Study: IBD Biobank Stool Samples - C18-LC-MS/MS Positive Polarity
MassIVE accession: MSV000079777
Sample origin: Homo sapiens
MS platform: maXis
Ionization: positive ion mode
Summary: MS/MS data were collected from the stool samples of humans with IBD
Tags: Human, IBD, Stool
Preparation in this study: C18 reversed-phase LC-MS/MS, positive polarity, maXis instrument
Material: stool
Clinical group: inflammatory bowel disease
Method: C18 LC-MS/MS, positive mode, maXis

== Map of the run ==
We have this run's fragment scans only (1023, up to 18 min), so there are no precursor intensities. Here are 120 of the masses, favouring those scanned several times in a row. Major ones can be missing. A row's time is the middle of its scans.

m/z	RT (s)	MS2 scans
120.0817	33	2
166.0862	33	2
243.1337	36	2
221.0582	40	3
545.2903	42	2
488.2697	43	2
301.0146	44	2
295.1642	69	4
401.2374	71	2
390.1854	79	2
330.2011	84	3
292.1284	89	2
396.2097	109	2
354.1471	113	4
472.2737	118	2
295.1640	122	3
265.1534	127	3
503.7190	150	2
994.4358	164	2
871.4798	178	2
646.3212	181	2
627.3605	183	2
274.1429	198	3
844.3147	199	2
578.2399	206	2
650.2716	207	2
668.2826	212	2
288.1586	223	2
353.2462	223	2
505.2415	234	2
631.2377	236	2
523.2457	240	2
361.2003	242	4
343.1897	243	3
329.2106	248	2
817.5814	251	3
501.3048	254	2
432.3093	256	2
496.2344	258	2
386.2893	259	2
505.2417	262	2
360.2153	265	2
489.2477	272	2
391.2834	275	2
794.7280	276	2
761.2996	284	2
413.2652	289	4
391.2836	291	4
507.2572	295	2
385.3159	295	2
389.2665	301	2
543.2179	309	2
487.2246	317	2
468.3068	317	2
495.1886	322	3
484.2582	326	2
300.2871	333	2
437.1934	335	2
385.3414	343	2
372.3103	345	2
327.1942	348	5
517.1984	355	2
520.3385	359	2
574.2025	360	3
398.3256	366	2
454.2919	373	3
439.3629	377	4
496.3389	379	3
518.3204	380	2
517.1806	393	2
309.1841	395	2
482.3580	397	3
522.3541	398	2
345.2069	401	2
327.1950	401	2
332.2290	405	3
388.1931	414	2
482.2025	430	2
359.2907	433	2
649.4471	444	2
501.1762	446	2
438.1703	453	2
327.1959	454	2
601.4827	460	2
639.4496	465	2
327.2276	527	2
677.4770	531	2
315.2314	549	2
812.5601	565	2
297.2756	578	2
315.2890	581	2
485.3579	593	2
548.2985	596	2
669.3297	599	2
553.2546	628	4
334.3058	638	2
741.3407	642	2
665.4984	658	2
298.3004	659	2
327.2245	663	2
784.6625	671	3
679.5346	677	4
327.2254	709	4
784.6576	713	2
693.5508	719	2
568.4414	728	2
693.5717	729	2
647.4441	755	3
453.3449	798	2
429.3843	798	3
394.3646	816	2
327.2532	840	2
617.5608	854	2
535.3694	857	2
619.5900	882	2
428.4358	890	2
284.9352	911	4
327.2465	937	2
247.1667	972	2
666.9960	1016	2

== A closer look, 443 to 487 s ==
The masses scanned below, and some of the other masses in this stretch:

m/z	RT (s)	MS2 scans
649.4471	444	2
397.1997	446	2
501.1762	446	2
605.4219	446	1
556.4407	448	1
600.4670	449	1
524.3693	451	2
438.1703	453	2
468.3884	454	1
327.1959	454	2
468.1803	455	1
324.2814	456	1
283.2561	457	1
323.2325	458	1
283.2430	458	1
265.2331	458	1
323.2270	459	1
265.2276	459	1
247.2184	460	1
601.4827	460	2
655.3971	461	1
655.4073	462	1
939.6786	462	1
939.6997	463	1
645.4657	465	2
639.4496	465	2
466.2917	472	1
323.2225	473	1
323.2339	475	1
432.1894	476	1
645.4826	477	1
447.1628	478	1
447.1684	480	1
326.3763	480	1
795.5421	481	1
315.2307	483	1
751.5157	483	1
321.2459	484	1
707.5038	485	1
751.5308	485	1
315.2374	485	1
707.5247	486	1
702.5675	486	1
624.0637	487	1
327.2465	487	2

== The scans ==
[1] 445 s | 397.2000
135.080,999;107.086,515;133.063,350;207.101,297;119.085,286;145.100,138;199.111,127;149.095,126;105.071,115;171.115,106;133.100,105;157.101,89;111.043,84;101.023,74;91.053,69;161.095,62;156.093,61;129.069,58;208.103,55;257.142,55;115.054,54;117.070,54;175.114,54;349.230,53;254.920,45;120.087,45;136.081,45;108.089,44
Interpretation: Ion formula probably C24H29O5+. Confidence 0.74.
Annotated peaks: m/z 91.053 C7H7+; m/z 101.023 C4H5O3+; m/z 107.086 C8H11+; m/z 111.043 C6H7O2+; m/z 115.054 C9H7+; m/z 117.070 C9H9+; m/z 119.085 C9H11+; m/z 129.069 C10H9+; m/z 133.063 C9H9O+; m/z 133.100 C10H13+; m/z 135.080 C9H11O+; m/z 145.100 C11H13+; m/z 149.095 C10H13O+; m/z 157.101 C12H13+; m/z 161.095 C11H13O+; m/z 171.115 C13H15+; m/z 199.111 C14H15O+; m/z 207.101 C12H15O3+

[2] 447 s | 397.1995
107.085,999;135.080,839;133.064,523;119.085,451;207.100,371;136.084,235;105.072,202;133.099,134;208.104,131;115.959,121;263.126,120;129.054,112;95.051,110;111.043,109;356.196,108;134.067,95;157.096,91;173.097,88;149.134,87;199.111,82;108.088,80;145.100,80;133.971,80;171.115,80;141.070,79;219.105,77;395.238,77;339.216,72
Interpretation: Ion formula probably C24H29O5+. This scan alone may not settle the call. Confidence 0.84.
Annotated peaks: m/z 107.085 C8H11+; m/z 111.043 C6H7O2+; m/z 119.085 C9H11+; m/z 129.054 C6H9O3+; m/z 133.064 C9H9O+; m/z 135.080 C9H11O+; m/z 141.070 C11H9+; m/z 145.100 C11H13+; m/z 199.111 C14H15O+; m/z 207.100 C12H15O3+; m/z 263.126 C15H19O4+; m/z 356.196 C22H28O4+•

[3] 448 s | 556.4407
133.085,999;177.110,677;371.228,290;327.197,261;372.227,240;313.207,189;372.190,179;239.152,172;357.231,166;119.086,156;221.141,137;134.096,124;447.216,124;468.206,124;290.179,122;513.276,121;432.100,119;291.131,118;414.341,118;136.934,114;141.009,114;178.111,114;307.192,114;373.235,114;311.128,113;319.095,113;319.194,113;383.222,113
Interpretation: Ion C28H62NO9+, likely [M+NH4]+ of C28H58O9; structure open.

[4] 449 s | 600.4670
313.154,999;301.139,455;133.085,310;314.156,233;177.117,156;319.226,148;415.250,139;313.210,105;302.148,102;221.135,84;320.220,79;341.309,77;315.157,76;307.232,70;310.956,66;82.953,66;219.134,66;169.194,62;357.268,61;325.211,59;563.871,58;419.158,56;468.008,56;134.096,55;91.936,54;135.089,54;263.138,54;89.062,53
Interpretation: Ion formula probably C30H66NO10+. This spectrum alone may not be enough to confirm it.

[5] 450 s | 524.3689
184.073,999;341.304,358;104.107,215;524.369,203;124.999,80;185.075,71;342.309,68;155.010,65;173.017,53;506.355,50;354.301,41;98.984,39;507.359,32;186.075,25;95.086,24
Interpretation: [M+H]+ of LPC 18:0, C26H54NO7P (rule-based lipid annotation). The spectrum gives chain length, not branching or attachment site.
Annotated peaks: m/z 104.107 C5H14NO+; m/z 124.999 C2H6O4P+; m/z 155.010 C3H8O5P+; m/z 184.073 C5H15NO4P+; m/z 341.304 C21H41O3+; m/z 506.355 C26H53NO6P+; m/z 524.369 precursor

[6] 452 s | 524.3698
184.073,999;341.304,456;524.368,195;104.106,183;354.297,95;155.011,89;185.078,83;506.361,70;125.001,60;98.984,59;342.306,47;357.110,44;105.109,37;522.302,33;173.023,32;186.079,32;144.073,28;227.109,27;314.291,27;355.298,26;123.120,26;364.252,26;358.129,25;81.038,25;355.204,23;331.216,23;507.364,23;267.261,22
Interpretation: Level 3: LPC 18:0 | C26H54NO7P | [M+H]+.
Annotated peaks: m/z 98.984 H4O4P+; m/z 104.106 C5H14NO+; m/z 184.073 C5H15NO4P+; m/z 341.304 C21H41O3+; m/z 354.297 C21H40NO3+; m/z 506.361 C26H53NO6P+; m/z 524.368 precursor

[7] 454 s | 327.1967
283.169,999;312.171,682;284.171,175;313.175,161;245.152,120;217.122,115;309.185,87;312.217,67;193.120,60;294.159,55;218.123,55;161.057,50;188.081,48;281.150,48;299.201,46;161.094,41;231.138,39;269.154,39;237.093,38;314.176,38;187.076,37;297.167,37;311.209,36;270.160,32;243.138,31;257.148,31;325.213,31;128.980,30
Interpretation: Ion formula probably C21H27O3+. Confidence 0.85.
Annotated peaks: m/z 161.094 C11H13O+; m/z 217.122 C14H17O2+; m/z 245.152 C16H21O2+; m/z 281.150 C19H21O2+; m/z 283.169 C19H23O2+; m/z 309.185 C21H25O2+; m/z 312.171 C20H24O3+•

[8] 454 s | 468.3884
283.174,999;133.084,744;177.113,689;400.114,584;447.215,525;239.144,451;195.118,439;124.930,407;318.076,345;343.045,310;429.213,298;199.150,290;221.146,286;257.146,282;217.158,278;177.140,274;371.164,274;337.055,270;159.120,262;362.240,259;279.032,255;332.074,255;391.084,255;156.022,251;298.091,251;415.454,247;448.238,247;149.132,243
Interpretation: Ion formula probably C24H54NO7+.

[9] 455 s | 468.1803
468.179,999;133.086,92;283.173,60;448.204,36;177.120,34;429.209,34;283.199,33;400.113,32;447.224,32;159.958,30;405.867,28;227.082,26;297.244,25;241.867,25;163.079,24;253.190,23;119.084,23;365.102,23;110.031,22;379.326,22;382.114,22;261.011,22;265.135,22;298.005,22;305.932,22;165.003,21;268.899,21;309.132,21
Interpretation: Fragments with one fitting formula: 133.086 C6H13O3+, 119.084 C9H11+. Possible markers: 133.086 (polyethylene glycol unit).

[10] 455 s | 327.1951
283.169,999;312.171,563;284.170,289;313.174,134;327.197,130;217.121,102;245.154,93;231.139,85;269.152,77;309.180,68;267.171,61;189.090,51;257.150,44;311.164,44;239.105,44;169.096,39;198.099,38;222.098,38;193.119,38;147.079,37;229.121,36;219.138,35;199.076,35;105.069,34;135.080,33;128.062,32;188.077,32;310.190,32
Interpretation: Ion formula probably C21H27O3+. Confidence 0.85.
Annotated peaks: m/z 189.090 C12H13O2+; m/z 217.121 C14H17O2+; m/z 239.105 C16H15O2+; m/z 245.154 C16H21O2+; m/z 257.150 C17H21O2+; m/z 269.152 C18H21O2+; m/z 283.169 C19H23O2+; m/z 311.164 C20H23O3+; m/z 312.171 C20H24O3+•; m/z 327.197 precursor

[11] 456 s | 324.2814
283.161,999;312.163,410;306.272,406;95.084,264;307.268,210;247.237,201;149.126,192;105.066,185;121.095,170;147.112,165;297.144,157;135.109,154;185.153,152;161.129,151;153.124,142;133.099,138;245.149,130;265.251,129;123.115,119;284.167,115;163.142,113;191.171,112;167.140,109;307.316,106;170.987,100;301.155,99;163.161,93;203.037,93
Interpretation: Precursor loses H2O to 306.272. Fragments with one fitting formula: 163.142 C7H19N2O2+, 121.095 C4H13N2O2+.

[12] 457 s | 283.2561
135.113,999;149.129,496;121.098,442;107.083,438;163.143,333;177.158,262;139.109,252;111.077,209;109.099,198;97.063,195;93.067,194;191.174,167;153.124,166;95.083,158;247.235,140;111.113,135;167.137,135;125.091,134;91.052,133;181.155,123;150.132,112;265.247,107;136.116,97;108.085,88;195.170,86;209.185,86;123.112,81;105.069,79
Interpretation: Precursor loses 2 H2O to 247.235.

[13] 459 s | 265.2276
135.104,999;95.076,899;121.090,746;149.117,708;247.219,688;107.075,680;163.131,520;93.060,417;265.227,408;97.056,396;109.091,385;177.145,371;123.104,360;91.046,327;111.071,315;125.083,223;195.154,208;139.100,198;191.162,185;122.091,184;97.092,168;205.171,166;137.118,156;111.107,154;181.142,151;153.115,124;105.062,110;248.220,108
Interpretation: Unassigned.

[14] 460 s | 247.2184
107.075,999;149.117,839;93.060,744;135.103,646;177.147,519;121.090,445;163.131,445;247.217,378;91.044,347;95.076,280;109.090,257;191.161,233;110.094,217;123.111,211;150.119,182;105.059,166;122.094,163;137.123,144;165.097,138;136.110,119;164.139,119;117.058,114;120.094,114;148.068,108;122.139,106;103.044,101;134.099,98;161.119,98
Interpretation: Not annotated.

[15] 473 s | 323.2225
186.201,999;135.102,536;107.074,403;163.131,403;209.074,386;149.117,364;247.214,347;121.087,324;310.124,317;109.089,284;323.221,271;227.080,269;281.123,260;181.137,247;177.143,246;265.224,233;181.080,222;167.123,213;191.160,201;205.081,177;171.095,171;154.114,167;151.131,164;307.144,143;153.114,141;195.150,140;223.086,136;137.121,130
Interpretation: Fragments with one fitting formula: 163.131 C8H19O3+, 149.117 C7H17O3+, 135.102 C6H15O3+.

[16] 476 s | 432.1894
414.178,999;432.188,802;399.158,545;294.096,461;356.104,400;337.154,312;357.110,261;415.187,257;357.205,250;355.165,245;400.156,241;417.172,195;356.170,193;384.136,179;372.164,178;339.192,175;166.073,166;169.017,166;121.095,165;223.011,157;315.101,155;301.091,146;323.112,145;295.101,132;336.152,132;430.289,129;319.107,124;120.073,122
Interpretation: Precursor loses H2O to 414.178.

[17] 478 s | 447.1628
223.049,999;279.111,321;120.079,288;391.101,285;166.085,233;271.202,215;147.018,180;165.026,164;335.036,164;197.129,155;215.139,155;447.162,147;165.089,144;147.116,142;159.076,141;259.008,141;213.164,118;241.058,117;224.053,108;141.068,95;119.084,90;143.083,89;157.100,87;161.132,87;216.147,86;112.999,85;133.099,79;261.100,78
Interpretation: Formula candidates: C22H24N4NaO5+, score 0.08. Precursor loses C4H8 to 391.101. Fragments with one fitting formula: 161.132 C12H17+, 157.100 C12H13+, 147.116 C11H15+.

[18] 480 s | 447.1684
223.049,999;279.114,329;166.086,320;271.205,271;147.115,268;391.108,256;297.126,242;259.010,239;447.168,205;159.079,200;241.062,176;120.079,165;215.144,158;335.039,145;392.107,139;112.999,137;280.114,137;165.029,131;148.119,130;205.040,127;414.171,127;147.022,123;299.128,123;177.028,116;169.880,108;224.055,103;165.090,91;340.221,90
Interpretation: Formula candidates: C21H27N4O5S+, score 0.17.

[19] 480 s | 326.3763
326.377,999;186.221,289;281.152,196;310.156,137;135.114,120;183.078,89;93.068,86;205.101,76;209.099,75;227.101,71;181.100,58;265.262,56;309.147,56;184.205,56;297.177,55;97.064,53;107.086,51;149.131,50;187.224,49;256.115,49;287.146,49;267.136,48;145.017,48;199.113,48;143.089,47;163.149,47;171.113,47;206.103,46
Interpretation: Tentatively Didecyl-dimethylammonium, CCCCCCCCCC[N+](C)(C)CCCCCCCCCC or a related isomer (C22H48N, [M]+).

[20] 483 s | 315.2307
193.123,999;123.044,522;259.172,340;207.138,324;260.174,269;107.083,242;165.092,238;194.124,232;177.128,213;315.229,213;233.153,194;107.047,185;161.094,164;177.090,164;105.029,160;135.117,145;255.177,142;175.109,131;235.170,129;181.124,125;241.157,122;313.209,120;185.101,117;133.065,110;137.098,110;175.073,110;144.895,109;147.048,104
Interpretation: Fragments with one fitting formula: 135.117 C10H15+, 123.044 C7H7O2+.

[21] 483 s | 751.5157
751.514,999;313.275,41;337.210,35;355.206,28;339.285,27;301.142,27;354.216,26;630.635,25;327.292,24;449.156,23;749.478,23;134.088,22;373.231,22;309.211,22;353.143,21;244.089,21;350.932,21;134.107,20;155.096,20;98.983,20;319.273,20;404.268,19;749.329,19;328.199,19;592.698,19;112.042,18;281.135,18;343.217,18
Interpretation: Ion formula probably C37H76NaO13+. Another ion of the same compound would help confirm this.

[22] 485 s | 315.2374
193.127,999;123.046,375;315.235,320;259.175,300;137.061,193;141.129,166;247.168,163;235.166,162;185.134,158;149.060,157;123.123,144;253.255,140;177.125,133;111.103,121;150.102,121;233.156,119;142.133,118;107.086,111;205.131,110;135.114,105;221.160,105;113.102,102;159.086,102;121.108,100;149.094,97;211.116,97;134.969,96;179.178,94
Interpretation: Precursor loses C4H8 to 259.175. Fragments with one fitting formula: 107.086 C8H11+.

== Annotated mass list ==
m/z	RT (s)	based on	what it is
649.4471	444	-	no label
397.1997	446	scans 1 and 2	tentatively C24H29O5+
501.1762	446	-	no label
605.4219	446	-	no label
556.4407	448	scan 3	probably C28H58O9 [M+NH4]+
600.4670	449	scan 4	tentatively C30H66NO10+
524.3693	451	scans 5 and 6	LPC 18:0, C26H54NO7P [M+H]+
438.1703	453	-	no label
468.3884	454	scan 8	tentatively C24H54NO7+
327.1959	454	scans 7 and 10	tentatively C21H27O3+
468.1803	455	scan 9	no label
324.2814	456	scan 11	no label
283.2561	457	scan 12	no label
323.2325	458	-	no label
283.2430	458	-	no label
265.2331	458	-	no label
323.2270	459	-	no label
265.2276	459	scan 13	no label
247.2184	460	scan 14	no label
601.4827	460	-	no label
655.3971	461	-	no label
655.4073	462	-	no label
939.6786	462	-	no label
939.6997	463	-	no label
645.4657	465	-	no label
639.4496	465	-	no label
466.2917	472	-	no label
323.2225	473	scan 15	no label
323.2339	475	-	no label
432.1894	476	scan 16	no label
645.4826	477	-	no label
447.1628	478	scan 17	no label
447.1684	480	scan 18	no label
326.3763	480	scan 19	tentatively Didecyl-dimethylammonium or an isomer, C22H48N [M]+, usually a lab contaminant
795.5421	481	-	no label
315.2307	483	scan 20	no label
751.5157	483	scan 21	tentatively C37H76NaO13+
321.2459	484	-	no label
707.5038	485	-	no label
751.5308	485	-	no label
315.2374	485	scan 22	no label
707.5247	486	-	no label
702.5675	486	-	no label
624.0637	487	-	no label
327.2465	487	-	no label